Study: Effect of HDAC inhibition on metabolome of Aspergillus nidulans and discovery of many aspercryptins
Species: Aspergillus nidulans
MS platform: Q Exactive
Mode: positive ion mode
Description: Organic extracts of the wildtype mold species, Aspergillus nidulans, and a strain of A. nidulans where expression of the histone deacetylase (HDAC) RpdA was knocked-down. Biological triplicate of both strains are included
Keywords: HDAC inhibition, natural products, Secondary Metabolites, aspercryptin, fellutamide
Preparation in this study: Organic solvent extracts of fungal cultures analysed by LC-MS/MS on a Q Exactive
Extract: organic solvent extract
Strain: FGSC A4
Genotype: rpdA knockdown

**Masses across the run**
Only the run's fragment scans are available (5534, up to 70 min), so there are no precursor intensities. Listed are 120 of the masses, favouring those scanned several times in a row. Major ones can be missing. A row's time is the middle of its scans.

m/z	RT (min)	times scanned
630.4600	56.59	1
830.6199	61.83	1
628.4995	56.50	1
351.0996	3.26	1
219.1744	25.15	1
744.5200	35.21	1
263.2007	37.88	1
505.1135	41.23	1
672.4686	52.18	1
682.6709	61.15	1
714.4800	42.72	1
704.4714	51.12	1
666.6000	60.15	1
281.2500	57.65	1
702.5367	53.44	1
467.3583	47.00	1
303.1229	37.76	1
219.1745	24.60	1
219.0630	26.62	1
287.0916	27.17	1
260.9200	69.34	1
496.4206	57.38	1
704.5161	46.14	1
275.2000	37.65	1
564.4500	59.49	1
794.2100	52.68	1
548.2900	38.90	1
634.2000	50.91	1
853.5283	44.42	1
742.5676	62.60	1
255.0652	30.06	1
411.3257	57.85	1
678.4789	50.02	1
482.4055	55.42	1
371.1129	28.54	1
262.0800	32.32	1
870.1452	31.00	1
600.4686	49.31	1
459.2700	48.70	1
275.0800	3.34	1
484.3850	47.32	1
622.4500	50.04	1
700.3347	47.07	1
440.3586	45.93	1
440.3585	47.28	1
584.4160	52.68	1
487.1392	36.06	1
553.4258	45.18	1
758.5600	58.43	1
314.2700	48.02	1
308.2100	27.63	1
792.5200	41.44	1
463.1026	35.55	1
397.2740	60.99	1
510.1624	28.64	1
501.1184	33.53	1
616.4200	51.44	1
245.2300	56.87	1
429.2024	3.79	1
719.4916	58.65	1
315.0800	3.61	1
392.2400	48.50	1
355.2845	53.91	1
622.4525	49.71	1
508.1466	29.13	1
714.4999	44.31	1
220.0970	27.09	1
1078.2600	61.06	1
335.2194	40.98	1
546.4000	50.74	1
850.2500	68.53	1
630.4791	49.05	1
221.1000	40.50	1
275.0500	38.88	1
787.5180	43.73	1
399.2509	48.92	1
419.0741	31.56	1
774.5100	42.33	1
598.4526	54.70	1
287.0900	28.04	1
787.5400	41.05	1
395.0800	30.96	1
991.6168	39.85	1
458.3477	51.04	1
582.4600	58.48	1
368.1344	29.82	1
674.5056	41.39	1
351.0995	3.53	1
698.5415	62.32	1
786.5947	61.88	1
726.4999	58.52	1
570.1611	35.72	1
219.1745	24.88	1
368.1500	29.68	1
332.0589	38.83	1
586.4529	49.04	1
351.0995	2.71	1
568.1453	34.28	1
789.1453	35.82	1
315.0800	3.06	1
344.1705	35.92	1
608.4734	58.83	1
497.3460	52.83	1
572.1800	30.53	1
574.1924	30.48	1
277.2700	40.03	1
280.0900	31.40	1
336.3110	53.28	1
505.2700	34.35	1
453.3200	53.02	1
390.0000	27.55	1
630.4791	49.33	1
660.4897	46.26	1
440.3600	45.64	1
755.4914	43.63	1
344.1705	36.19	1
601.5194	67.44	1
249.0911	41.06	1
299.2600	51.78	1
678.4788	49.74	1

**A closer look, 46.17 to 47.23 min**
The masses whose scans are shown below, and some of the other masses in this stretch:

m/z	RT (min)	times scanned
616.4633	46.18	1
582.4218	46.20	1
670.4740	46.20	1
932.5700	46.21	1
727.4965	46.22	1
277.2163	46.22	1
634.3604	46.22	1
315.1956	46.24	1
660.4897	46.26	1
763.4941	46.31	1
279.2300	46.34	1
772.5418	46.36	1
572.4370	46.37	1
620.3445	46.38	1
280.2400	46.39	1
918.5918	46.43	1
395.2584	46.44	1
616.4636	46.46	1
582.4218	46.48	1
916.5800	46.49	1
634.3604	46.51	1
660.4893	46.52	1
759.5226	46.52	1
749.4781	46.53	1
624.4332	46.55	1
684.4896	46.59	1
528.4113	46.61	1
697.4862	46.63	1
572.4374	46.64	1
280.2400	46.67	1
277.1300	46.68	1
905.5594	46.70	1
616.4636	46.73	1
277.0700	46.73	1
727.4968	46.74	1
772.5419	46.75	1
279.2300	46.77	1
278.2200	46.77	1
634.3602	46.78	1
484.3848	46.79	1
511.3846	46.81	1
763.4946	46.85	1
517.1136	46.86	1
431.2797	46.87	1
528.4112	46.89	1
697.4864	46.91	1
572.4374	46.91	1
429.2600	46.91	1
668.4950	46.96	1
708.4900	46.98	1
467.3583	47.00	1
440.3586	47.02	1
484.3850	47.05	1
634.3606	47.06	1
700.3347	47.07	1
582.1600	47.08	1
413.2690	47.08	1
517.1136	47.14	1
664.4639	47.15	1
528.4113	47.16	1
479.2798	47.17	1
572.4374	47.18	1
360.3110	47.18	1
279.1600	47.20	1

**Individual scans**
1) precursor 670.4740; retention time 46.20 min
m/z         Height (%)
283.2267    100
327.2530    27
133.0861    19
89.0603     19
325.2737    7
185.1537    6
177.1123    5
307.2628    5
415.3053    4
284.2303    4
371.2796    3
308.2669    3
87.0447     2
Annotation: Ion formula probably C33H68NO12+.
Peaks:
  89.0603 = C4H9O2+
  133.0861 = C6H13O3+
  177.1123 = C8H17O4+
  185.1537 = C11H21O2+
  283.2267 = C17H31O3+
  307.2628 = C20H35O2+
  325.2737 = C20H37O3+
  327.2530 = C19H35O4+

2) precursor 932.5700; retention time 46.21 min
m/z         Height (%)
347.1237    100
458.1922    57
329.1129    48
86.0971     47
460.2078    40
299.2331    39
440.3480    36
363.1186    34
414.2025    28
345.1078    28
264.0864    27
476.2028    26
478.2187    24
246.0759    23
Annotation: Small ions: 86.0971 C5H12N+.

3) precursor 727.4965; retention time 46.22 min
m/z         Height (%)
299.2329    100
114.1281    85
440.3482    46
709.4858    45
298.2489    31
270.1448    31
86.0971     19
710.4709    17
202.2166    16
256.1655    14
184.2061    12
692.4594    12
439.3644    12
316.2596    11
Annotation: Ion formula probably C36H67N6O9+.
Peaks:
  86.0971 = C5H12N+
  114.1281 = C7H16N+
  184.2061 = C12H26N+
  202.2166 = C12H28NO+
  256.1655 = C12H22N3O3+
  270.1448 = C12H20N3O4+
  298.2489 = C16H32N3O2+
  299.2329 = C16H31N2O3+
  316.2596 = C16H34N3O3+
  439.3644 = C24H47N4O3+
  692.4594 = C36H62N5O8+ loss of H2O + NH3
  709.4858 = C36H65N6O8+ loss of H2O
  710.4709 = C36H64N5O9+ loss of NH3

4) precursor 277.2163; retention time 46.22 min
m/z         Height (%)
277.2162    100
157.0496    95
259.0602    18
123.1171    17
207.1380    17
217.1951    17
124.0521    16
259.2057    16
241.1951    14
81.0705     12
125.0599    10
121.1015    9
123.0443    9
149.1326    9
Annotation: Composition C18H29O2+; not identified further.
Peaks:
  81.0705 = C6H9+ loss of C12H20O2
  121.1015 = C9H13+ loss of C9H16O2
  123.0443 = C7H7O2+ loss of C11H22
  123.1171 = C9H15+ loss of C9H14O2
  124.0521 = C7H8O2+•
  125.0599 = C7H9O2+ loss of C11H20
  149.1326 = C11H17+ loss of C7H12O2
  207.1380 = C13H19O2+ loss of C5H10
  217.1951 = C16H25+ loss of C2H4O2
  241.1951 = C18H25+ loss of 2 H2O
  259.2057 = C18H27O+ loss of H2O
  277.2162 = C18H29O2+ (precursor)

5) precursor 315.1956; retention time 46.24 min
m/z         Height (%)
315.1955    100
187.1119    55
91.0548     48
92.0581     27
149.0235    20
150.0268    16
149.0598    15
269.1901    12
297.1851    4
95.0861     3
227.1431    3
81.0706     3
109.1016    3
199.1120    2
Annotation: [M+H]+ of C20H26O3; best candidate, uncertain: CC(C)c1ccc2c(c1)C(=O)CC1C(C)(C(=O)O)CCCC21C. Likely class: Prenol lipids.
Peaks:
  81.0706 = C6H9+
  91.0548 = C7H7+
  95.0861 = C7H11+
  109.1016 = C8H13+
  149.0235 = C8H5O3+ loss of C12H22
  149.0598 = C9H9O2+ loss of C11H18O
  187.1119 = C13H15O+ loss of C7H12O2
  199.1120 = C14H15O+ loss of C6H12O2
  227.1431 = C16H19O+ loss of C4H8O2
  269.1901 = C19H25O+ loss of CH2O2
  297.1851 = C20H25O2+ loss of H2O
  315.1955 = C20H27O3+ (precursor)
Candidates for C20H26O3 [M+H]+, with the chance of each:
  CC(C)c1ccc2c(c1)C(=O)CC1C(C)(C(=O)O)CCCC21C 66%
  CC(C)c1ccc2c(c1)CC(=O)C1C(C)(C(=O)O)CCCC21C 6%
  CC(C)c1ccc2c(c1)C(=O)CC1C(C)(OC=O)CCCC21C 5%
  not listed 23%

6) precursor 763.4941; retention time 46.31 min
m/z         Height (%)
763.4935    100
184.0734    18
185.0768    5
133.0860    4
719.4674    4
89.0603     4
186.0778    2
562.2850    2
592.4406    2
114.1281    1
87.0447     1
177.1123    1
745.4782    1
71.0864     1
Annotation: Small ions: 114.1281 C7H16N+, 89.0603 C4H9O2+, 87.0447 C4H7O2+.

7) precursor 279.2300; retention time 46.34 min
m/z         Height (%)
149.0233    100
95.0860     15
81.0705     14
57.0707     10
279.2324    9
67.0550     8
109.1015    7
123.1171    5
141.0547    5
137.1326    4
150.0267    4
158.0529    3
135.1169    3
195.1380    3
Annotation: Ion formula probably C18H31O2+. Much of the strong signal is not assigned to this ion.

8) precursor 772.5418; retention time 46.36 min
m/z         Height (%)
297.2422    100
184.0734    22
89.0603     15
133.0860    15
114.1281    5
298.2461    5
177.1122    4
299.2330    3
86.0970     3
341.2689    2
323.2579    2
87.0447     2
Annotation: Likely formula C38H74O14 ([M+NH4]+, ion C38H78NO14+).
Peaks:
  89.0603 = C4H9O2+
  133.0860 = C6H13O3+
  297.2422 = C18H33O3+
Candidates for C38H74O14 [M+NH4]+, with the chance of each:
  O=C(O)CCCCCCCCCCCCCCCCC(=O)OCCOCCOCCOCCOCCOCCOCCOCCOCCOCCO (in silico) 5%
  O=CCCCCCCCCCCCCCCC(=O)OCCOCCOCCOCCOCCOCCOCCOCCOCCOCCOCCO (in silico) 5%
  not listed 90%

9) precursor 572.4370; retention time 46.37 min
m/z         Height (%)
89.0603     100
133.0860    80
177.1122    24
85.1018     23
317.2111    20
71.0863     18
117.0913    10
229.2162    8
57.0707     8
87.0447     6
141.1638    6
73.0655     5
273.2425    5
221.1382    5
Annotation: Tentatively CCCCCCCCCCOCCOCCOCCOCCOCCOCCOCCOCCOCCO or a related isomer (C28H58O10, [M+NH4]+). Likely class: Organooxygen compounds.
Peaks:
  57.0707 = C4H9+
  71.0863 = C5H11+
  73.0655 = C4H9O+
  85.1018 = C6H13+
  87.0447 = C4H7O2+
  89.0603 = C4H9O2+
  117.0913 = C6H13O2+
  133.0860 = C6H13O3+
  141.1638 = C10H21+
  177.1122 = C8H17O4+
  221.1382 = C10H21O5+
  229.2162 = C14H29O2+
  273.2425 = C16H33O3+

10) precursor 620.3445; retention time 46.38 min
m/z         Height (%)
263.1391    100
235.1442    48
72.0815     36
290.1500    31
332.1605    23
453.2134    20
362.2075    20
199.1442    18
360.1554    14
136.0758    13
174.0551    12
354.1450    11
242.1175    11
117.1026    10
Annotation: Likely formula C34H45N5O6 ([M+H]+, ion C34H46N5O6+). Likely class: Carboxylic acids and derivatives.
Peaks:
  72.0815 = C4H10N+
  117.1026 = C5H13N2O+
  136.0758 = C8H10NO+
  174.0551 = C10H8NO2+
  199.1442 = C10H19N2O2+
  235.1442 = C13H19N2O2+
  242.1175 = C15H16NO2+
  263.1391 = C14H19N2O3+
  290.1500 = C15H20N3O3+
  332.1605 = C17H22N3O4+
  354.1450 = C19H20N3O4+
  360.1554 = C18H22N3O5+
  362.2075 = C19H28N3O4+
  453.2134 = C24H29N4O5+ loss of C10H17NO
Candidates for C34H45N5O6 [M+H]+, with the chance of each:
  C=CC(C)(C)Nc1ccccc1C(=O)CC1NC(=O)C(C(C)C)NC(=O)C(C(C)C)NC(=O)C(Cc2ccc(O)cc2)NC1=O (in silico) 12%
  not listed 88%

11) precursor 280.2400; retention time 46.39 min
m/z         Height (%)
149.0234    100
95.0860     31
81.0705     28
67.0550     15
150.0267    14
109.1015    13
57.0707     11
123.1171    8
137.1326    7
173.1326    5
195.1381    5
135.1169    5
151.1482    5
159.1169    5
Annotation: Small ions: 137.1326 C10H17+, 123.1171 C9H15+, 109.1015 C8H13+, 95.0860 C7H11+, 81.0705 C6H9+, 67.0550 C5H7+, 57.0707 C4H9+.

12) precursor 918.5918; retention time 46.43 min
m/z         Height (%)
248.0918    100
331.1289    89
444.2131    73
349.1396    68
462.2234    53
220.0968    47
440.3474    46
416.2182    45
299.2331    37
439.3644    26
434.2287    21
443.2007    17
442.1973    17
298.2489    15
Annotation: No annotation.

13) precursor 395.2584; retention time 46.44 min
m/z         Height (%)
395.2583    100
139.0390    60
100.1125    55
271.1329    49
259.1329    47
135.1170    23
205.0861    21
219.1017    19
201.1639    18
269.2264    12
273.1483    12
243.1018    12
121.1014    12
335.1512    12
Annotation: Ion formula probably C26H35O3+.
Peaks:
  121.1014 = C9H13+
  135.1170 = C10H15+
  139.0390 = C7H7O3+
  201.1639 = C15H21+ loss of C11H14O3
  205.0861 = C12H13O3+ loss of C14H22
  219.1017 = C13H15O3+ loss of C13H20
  243.1018 = C15H15O3+ loss of C11H20
  259.1329 = C16H19O3+ loss of C10H16
  269.2264 = C20H29+ loss of C6H6O3
  271.1329 = C17H19O3+ loss of C9H16
  273.1483 = C17H21O3+ loss of C9H14
  395.2583 = C26H35O3+ (precursor)

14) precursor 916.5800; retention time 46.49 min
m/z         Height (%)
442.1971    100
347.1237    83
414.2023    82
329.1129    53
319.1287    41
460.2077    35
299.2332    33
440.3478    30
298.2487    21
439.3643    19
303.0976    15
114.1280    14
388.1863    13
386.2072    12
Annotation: Ion formula probably C47H78N7O11+. Another ion of the same compound would help confirm this.
Peaks:
  114.1280 = C7H16N+
  299.2332 = C16H31N2O3+
  303.0976 = C15H15N2O5+

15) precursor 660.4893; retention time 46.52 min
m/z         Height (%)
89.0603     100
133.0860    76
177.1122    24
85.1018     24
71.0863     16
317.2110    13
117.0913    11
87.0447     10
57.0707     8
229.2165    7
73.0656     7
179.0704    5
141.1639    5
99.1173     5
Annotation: Tentatively CCCCCCCCCCOCCOCCOCCOCCOCCOCCOCCOCCOCCOCCOCCO or a related isomer (C32H66O12, [M+NH4]+).
Peaks:
  57.0707 = C4H9+
  71.0863 = C5H11+
  73.0656 = C4H9O+
  85.1018 = C6H13+
  87.0447 = C4H7O2+
  89.0603 = C4H9O2+
  99.1173 = C7H15+
  117.0913 = C6H13O2+
  133.0860 = C6H13O3+
  141.1639 = C10H21+
  177.1122 = C8H17O4+
  179.0704 = C10H11O3+
  229.2165 = C14H29O2+
  317.2110 = C20H29O3+

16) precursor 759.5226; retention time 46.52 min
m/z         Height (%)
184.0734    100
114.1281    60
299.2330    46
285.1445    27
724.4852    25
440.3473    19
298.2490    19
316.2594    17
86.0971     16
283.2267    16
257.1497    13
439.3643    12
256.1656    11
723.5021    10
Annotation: Precursor loses H2O + NH3 to 724.4852. Small ions: 114.1281 C7H16N+, 86.0971 C5H12N+.

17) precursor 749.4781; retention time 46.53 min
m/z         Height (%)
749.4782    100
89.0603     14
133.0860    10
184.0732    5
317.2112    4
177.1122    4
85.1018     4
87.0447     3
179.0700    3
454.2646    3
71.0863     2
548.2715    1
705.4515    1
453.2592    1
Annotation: Small ions: 89.0603 C4H9O2+, 87.0447 C4H7O2+, 85.1018 C6H13+, 71.0863 C5H11+.

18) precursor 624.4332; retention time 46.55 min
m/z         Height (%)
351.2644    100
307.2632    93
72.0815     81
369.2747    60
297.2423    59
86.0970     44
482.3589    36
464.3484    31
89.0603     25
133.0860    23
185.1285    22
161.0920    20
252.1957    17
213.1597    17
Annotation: Tentatively emericellamide F, CCCCCCCCC(C)C1CC(=O)NCC(=O)NC(C(C)C)C(=O)NC(CC(C)C)C(=O)NC(C)C(=O)NC(C)C(=O)O1 or a related isomer (C32H57N5O7, [M+H]+). Likely class: Peptidomimetics.
Peaks:
  72.0815 = C4H10N+
  86.0970 = C5H12N+
  161.0920 = C6H13N2O3+
  185.1285 = C9H17N2O2+
  213.1597 = C11H21N2O2+
  252.1957 = C15H26NO2+
  297.2423 = C18H33O3+
  307.2632 = C20H35O2+
  351.2644 = C20H35N2O3+
  464.3484 = C26H46N3O4+ loss of C6H12N2O3
  482.3589 = C26H48N3O5+ loss of C6H10N2O2
Candidates for C32H57N5O7 [M+H]+, with the chance of each:
  emericellamide F, CCCCCCCCC(C)C1CC(=O)NCC(=O)NC(C(C)C)C(=O)NC(CC(C)C)C(=O)NC(C)C(=O)NC(C)C(=O)O1 24%
  emericellamide E, CCCCCCCCCC1OC(=O)C(C)NC(=O)C(C)NC(=O)C(CC(C)C)NC(=O)C(C(C)C)NC(=O)CNC(=O)C1C 11%
  not listed 65%

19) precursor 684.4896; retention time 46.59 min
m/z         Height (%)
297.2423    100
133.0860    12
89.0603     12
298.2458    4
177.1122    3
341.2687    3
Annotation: Likely formula C34H66O12 ([M+NH4]+, ion C34H70NO12+).
Peaks:
  89.0603 = C4H9O2+
  133.0860 = C6H13O3+
  297.2423 = C18H33O3+

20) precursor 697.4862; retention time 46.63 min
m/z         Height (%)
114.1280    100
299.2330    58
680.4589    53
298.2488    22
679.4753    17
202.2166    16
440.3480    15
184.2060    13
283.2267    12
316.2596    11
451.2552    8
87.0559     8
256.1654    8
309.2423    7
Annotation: Ion formula probably C35H65N6O8+.
Peaks:
  87.0559 = C3H7N2O+
  114.1280 = C7H16N+
  184.2060 = C12H26N+
  202.2166 = C12H28NO+
  256.1654 = C12H22N3O3+
  283.2267 = C17H31O3+
  299.2330 = C16H31N2O3+
  316.2596 = C16H34N3O3+
  451.2552 = C22H35N4O6+
  679.4753 = C35H63N6O7+ loss of H2O
  680.4589 = C35H62N5O8+ loss of NH3

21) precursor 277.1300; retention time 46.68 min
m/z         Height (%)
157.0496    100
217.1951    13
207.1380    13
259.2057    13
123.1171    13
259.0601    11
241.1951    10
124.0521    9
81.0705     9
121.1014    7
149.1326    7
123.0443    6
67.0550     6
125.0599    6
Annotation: Small ions: 125.0599 C7H9O2+, 123.1171 C9H15+, 121.1014 C9H13+, 81.0705 C6H9+, 67.0550 C5H7+.

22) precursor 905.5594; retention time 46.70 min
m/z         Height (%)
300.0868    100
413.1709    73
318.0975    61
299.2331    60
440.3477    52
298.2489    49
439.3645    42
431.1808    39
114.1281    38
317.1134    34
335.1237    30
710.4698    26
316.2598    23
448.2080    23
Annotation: Small ions: 114.1281 C7H16N+.

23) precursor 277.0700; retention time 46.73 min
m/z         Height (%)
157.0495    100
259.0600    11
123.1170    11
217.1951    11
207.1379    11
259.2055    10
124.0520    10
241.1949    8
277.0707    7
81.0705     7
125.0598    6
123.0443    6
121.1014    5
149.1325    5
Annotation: Formula candidates: C14H13O6+, score 0.94. Top candidate: [M+H]+ of C14H12O6. If C14H13O6+: peaks explained: 259.0600 C14H11O5+, 157.0495 C7H9O4+, 125.0598 C7H9O2+, 123.0443 C7H7O2+, 81.0705 C6H9+. Precursor loses H2O to 259.0600.

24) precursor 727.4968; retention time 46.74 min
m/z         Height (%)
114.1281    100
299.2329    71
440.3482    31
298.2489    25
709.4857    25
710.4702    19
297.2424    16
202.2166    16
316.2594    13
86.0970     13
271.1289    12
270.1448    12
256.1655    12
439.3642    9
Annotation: Ion formula probably C36H67N6O9+.
Peaks:
  86.0970 = C5H12N+
  114.1281 = C7H16N+
  202.2166 = C12H28NO+
  256.1655 = C12H22N3O3+
  270.1448 = C12H20N3O4+
  271.1289 = C12H19N2O5+
  297.2424 = C18H33O3+
  298.2489 = C16H32N3O2+
  299.2329 = C16H31N2O3+
  439.3642 = C24H47N4O3+
  709.4857 = C36H65N6O8+ loss of H2O
  710.4702 = C36H64N5O9+ loss of NH3

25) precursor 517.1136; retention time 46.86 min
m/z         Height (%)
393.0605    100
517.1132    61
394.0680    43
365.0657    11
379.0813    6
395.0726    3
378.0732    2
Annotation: Likely formula C28H20O10 ([M+H]+, ion C28H21O10+).
Peaks:
  365.0657 = C20H13O7+ loss of C8H8O3
  379.0813 = C21H15O7+ loss of C7H6O3
  393.0605 = C21H13O8+ loss of C7H8O2
  394.0680 = C21H14O8+•
  517.1132 = C28H21O10+ (precursor)

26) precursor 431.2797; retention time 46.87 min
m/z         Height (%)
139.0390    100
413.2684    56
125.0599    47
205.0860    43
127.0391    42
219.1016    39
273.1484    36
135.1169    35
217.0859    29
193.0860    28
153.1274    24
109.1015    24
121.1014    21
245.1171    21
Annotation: Composition C26H39O5+; not identified further.
Peaks:
  109.1015 = C8H13+
  121.1014 = C9H13+
  125.0599 = C7H9O2+
  127.0391 = C6H7O3+
  135.1169 = C10H15+
  139.0390 = C7H7O3+
  153.1274 = C10H17O+
  193.0860 = C11H13O3+
  205.0860 = C12H13O3+
  217.0859 = C13H13O3+
  219.1016 = C13H15O3+
  245.1171 = C15H17O3+ loss of C11H22O2
  273.1484 = C17H21O3+ loss of C9H18O2
  413.2684 = C26H37O4+ loss of H2O

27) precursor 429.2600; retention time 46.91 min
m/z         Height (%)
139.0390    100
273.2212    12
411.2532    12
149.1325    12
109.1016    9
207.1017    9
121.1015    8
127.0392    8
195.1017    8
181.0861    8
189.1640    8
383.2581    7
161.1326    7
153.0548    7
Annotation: Formula candidates: C24H38NaO5+, score 0.14. Small ions: 161.1326 C12H17+, 149.1325 C11H17+, 127.0392 C6H7O3+, 121.1015 C9H13+, 109.1016 C8H13+.

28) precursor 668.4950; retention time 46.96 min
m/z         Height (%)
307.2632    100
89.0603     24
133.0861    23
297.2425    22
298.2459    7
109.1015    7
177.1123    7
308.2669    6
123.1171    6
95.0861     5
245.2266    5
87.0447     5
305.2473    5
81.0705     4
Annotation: Likely formula C34H66O11 ([M+NH4]+, ion C34H70NO11+).
Peaks:
  81.0705 = C6H9+
  87.0447 = C4H7O2+
  89.0603 = C4H9O2+
  95.0861 = C7H11+
  109.1015 = C8H13+
  123.1171 = C9H15+
  133.0861 = C6H13O3+
  177.1123 = C8H17O4+
  245.2266 = C18H29+
  297.2425 = C18H33O3+
  305.2473 = C20H33O2+
  307.2632 = C20H35O2+
Candidates for C34H66O11 [M+NH4]+, with the chance of each:
  CCCCCCC(O)CC=CCCCCCCCC(=O)OCCOCCOCCOCCOCCOCCOCCOCCO (in silico) 12%
  not listed 88%

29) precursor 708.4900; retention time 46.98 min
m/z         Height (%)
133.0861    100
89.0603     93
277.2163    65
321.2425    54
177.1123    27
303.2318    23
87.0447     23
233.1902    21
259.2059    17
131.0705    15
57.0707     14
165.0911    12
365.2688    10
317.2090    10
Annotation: [M+NH4]+ of C36H66O12; best candidate, uncertain: Octoxynol-11, CC(C)(C)CC(C)(C)c1ccc(OCCOCCOCCOCCOCCOCCOCCOCCOCCOCCOCCO)cc1.
Peaks:
  57.0707 = C4H9+
  87.0447 = C4H7O2+
  89.0603 = C4H9O2+
  131.0705 = C6H11O3+
  133.0861 = C6H13O3+
  165.0911 = C10H13O2+
  177.1123 = C8H17O4+
  233.1902 = C16H25O+
  259.2059 = C18H27O+
  277.2163 = C18H29O2+
  303.2318 = C20H31O2+
  321.2425 = C20H33O3+
  365.2688 = C22H37O4+
Candidates for C36H66O12 [M+NH4]+, with the chance of each:
  Octoxynol-11, CC(C)(C)CC(C)(C)c1ccc(OCCOCCOCCOCCOCCOCCOCCOCCOCCOCCOCCO)cc1 56%
  CCCCCCCCc1ccc(OCCOCCOCCOCCOCCOCCOCCOCCOCCOCCOCCO)cc1 8%
  not listed 36%

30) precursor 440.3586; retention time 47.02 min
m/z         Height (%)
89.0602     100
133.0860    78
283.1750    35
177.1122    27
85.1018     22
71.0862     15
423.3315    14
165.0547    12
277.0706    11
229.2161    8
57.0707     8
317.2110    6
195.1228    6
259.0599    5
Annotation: Likely formula C22H46O7 ([M+NH4]+, ion C22H50NO7+). Likely class: Organooxygen compounds.
Peaks:
  57.0707 = C4H9+
  71.0862 = C5H11+
  85.1018 = C6H13+
  89.0602 = C4H9O2+
  133.0860 = C6H13O3+
  177.1122 = C8H17O4+
  195.1228 = C8H19O5+
  229.2161 = C14H29O2+
  283.1750 = C12H27O7+ loss of C10H23N
  423.3315 = C22H47O7+ loss of NH3
Candidates for C22H46O7 [M+NH4]+, with the chance of each:
  CCCCCCCCCCOCCOCCOCCOCCOCCOCCO 53%
  CC(C)CCCCCCCOCCOCCOCCOCCOCCOCCO 6%
  not listed 41%

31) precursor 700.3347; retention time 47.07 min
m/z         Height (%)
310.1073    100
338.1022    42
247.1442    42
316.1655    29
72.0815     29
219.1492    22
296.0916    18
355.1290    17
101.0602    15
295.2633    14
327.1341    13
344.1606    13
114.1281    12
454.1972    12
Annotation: Likely formula C38H45N5O8 ([M+H]+, ion C38H46N5O8+).
Peaks:
  72.0815 = C4H10N+
  101.0602 = C5H9O2+
  114.1281 = C7H16N+
  219.1492 = C13H19N2O+
  247.1442 = C14H19N2O2+
  295.2633 = C19H35O2+
  316.1655 = C17H22N3O3+
  327.1341 = C18H19N2O4+
  344.1606 = C18H22N3O4+
  355.1290 = C19H19N2O5+
  454.1972 = C24H28N3O6+

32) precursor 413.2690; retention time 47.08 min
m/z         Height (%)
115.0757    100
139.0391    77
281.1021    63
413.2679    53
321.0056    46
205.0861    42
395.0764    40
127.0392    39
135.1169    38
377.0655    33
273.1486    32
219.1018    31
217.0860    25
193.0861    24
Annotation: Composition C26H37O4+; not identified further.
Peaks:
  115.0757 = C6H11O2+
  127.0392 = C6H7O3+
  135.1169 = C10H15+
  139.0391 = C7H7O3+
  193.0861 = C11H13O3+
  205.0861 = C12H13O3+
  217.0860 = C13H13O3+ loss of C13H24O
  219.1018 = C13H15O3+ loss of C13H22O
  273.1486 = C17H21O3+ loss of C9H16O
  413.2679 = C26H37O4+ (precursor)

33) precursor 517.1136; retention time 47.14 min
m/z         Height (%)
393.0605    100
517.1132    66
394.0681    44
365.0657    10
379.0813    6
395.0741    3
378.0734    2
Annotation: Likely formula C28H20O10 ([M+H]+, ion C28H21O10+).
Peaks:
  365.0657 = C20H13O7+ loss of C8H8O3
  379.0813 = C21H15O7+ loss of C7H6O3
  393.0605 = C21H13O8+ loss of C7H8O2
  394.0681 = C21H14O8+•
  517.1132 = C28H21O10+ (precursor)

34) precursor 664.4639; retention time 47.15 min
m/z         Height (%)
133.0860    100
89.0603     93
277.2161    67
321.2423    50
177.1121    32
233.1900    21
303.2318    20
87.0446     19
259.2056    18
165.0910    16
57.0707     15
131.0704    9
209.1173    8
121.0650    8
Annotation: Tentatively CCCCCCCCc1ccc(OCCOCCOCCOCCOCCOCCOCCOCCOCCOCCO)cc1 or a related isomer (C34H62O11, [M+NH4]+).
Peaks:
  57.0707 = C4H9+
  87.0446 = C4H7O2+
  89.0603 = C4H9O2+
  121.0650 = C8H9O+
  131.0704 = C6H11O3+
  133.0860 = C6H13O3+
  165.0910 = C10H13O2+
  177.1121 = C8H17O4+
  209.1173 = C12H17O3+
  233.1900 = C16H25O+
  259.2056 = C18H27O+
  277.2161 = C18H29O2+
  303.2318 = C20H31O2+
  321.2423 = C20H33O3+
Candidates for C34H62O11 [M+NH4]+, with the chance of each:
  CCCCCCCCc1ccc(OCCOCCOCCOCCOCCOCCOCCOCCOCCOCCO)cc1 8%
  Oxtoxynol-10, CC(C)(C)CC(C)(C)c1ccc(OCCOCCOCCOCCOCCOCCOCCOCCOCCOCCO)cc1 7%
  not listed 85%

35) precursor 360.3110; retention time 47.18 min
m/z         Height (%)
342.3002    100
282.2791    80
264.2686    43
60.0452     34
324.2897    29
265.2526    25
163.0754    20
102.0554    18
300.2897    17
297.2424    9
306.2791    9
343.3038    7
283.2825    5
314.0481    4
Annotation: C20H41NO4, seen as [M+H]+: Cer 20:0;O3. Compound class: ceramide.
Peaks:
  60.0452 = C2H6NO+
  102.0554 = C4H8NO2+
  264.2686 = C18H34N+
  265.2526 = C18H33O+
  282.2791 = C18H36NO+ loss of C2H6O3
  300.2897 = C18H38NO2+ loss of C2H4O2
  306.2791 = C20H36NO+ loss of 3 H2O
  324.2897 = C20H38NO2+ loss of 2 H2O
  342.3002 = C20H40NO3+ loss of H2O

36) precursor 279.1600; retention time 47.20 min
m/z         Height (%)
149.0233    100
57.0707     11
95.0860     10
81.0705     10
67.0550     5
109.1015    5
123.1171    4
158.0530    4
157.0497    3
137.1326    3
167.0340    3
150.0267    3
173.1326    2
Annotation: Likely formula C16H22O4 ([M+H]+, ion C16H23O4+). Likely class: Benzene and substituted derivatives.
Peaks:
  57.0707 = C4H9+
  67.0550 = C5H7+
  81.0705 = C6H9+ loss of C10H14O4
  95.0860 = C7H11+ loss of C9H12O4
  109.1015 = C8H13+ loss of C8H10O4
  123.1171 = C9H15+ loss of C7H8O4
  149.0233 = C8H5O3+ loss of C8H18O

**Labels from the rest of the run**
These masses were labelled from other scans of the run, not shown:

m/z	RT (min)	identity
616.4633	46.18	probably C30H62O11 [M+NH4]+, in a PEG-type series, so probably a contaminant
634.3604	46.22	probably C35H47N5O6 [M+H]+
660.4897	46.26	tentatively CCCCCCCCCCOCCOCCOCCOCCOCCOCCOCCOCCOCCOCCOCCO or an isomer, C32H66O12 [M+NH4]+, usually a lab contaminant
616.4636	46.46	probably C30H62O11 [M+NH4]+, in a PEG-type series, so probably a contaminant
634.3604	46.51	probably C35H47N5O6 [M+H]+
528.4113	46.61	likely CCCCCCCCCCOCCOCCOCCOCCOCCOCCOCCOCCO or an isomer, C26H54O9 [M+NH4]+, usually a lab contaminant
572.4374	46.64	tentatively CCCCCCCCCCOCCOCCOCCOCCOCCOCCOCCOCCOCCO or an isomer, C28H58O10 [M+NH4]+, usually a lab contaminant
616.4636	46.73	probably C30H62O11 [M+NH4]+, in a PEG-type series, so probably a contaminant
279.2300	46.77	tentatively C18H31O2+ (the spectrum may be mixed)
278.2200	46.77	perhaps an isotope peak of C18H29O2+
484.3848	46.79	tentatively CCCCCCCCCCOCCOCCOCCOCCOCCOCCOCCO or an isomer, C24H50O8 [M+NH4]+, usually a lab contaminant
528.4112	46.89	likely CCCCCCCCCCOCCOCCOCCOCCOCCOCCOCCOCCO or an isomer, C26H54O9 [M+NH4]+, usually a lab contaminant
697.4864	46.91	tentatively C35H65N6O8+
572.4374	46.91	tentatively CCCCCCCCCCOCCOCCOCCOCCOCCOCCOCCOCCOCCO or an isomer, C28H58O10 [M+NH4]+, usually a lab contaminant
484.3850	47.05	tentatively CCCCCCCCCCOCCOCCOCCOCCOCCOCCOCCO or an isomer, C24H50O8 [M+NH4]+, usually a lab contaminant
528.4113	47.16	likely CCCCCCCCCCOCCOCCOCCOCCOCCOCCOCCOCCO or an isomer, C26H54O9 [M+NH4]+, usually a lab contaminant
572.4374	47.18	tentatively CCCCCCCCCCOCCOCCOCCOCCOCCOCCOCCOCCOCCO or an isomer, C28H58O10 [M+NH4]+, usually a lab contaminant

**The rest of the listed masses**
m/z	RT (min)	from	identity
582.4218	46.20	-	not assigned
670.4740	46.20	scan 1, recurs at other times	tentatively C33H68NO12+ (perhaps background, or a peak's tail)
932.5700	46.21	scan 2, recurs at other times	not assigned (perhaps background, or a peak's tail)
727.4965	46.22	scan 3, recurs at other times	tentatively C36H67N6O9+ (perhaps background, or a peak's tail)
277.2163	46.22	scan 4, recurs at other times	C18H29O2+ (perhaps background, or a peak's tail)
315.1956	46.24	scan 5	tentatively CC(C)c1ccc2c(c1)C(=O)CC1C(C)(C(=O)O)CCCC21C, C20H26O3 [M+H]+
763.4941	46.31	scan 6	not assigned
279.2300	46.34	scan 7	tentatively C18H31O2+ (the spectrum may be mixed)
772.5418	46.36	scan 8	probably C38H74O14 [M+NH4]+
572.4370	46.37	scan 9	tentatively CCCCCCCCCCOCCOCCOCCOCCOCCOCCOCCOCCOCCO or an isomer, C28H58O10 [M+NH4]+, usually a lab contaminant
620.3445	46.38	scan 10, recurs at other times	probably C34H45N5O6 [M+H]+ (perhaps background, or a peak's tail)
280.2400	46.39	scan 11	not assigned
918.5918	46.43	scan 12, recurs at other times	not assigned (perhaps background, or a peak's tail)
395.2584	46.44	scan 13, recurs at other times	tentatively C26H35O3+ (perhaps background, or a peak's tail)
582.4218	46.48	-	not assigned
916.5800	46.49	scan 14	tentatively C47H78N7O11+
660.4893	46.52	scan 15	tentatively CCCCCCCCCCOCCOCCOCCOCCOCCOCCOCCOCCOCCOCCOCCO or an isomer, C32H66O12 [M+NH4]+, usually a lab contaminant
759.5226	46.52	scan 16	not assigned
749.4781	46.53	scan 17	not assigned
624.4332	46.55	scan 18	tentatively emericellamide F or an isomer, C32H57N5O7 [M+H]+
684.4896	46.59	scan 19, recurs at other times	probably C34H66O12 [M+NH4]+ (perhaps background, or a peak's tail)
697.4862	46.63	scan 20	tentatively C35H65N6O8+
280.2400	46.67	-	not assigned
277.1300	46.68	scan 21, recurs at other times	not assigned (perhaps background, or a peak's tail)
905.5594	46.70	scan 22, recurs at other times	not assigned (perhaps background, or a peak's tail)
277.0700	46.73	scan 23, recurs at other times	not assigned (perhaps background, or a peak's tail)
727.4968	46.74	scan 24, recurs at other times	tentatively C36H67N6O9+ (perhaps background, or a peak's tail)
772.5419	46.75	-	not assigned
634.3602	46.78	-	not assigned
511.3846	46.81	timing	probably [M+H]+ of the molecule that gives 528.4112 (likely CCCCCCCCCCOCCOCCOCCOCCOCCOCCOCCOCCO or an isomer), usually a lab contaminant
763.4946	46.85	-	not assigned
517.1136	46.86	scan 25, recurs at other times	probably C28H20O10 [M+H]+ (perhaps background, or a peak's tail)
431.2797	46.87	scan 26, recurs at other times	C26H39O5+ (perhaps background, or a peak's tail)
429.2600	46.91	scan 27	not assigned
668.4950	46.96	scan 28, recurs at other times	probably C34H66O11 [M+NH4]+ (perhaps background, or a peak's tail)
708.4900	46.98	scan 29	tentatively Octoxynol-11, C36H66O12 [M+NH4]+, usually a lab contaminant
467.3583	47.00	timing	probably [M+H]+ of the molecule that gives 484.3850 (tentatively CCCCCCCCCCOCCOCCOCCOCCOCCOCCOCCO or an isomer), usually a lab contaminant
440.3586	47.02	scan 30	probably C22H46O7 [M+NH4]+, in a PEG-type series, so probably a contaminant
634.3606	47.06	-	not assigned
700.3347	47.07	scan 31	probably C38H45N5O8 [M+H]+
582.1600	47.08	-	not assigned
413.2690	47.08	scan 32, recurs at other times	C26H37O4+ (perhaps background, or a peak's tail)
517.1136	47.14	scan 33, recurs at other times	probably C28H20O10 [M+H]+ (perhaps background, or a peak's tail)
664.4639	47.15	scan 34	tentatively CCCCCCCCc1ccc(OCCOCCOCCOCCOCCOCCOCCOCCOCCOCCO)cc1 or an isomer, C34H62O11 [M+NH4]+, usually a lab contaminant
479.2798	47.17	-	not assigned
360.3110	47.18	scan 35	putatively Cer 20:0;O3, C20H41NO4 [M+H]+
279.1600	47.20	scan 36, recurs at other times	probably C16H22O4 [M+H]+ (perhaps background, or a peak's tail)

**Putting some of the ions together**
- At 46.89 min, 2 masses probably come from one molecule, likely CCCCCCCCCCOCCOCCOCCOCCOCCOCCOCCOCCO or an isomer (C26H54O9), usually a lab contaminant: 528.4112 [M+NH4]+ and 511.3846 [M+H]+.
- At 47.05 min, 2 masses probably come from one molecule, tentatively CCCCCCCCCCOCCOCCOCCOCCOCCOCCOCCO or an isomer (C24H50O8), usually a lab contaminant: 484.3850 [M+NH4]+ and 467.3583 [M+H]+.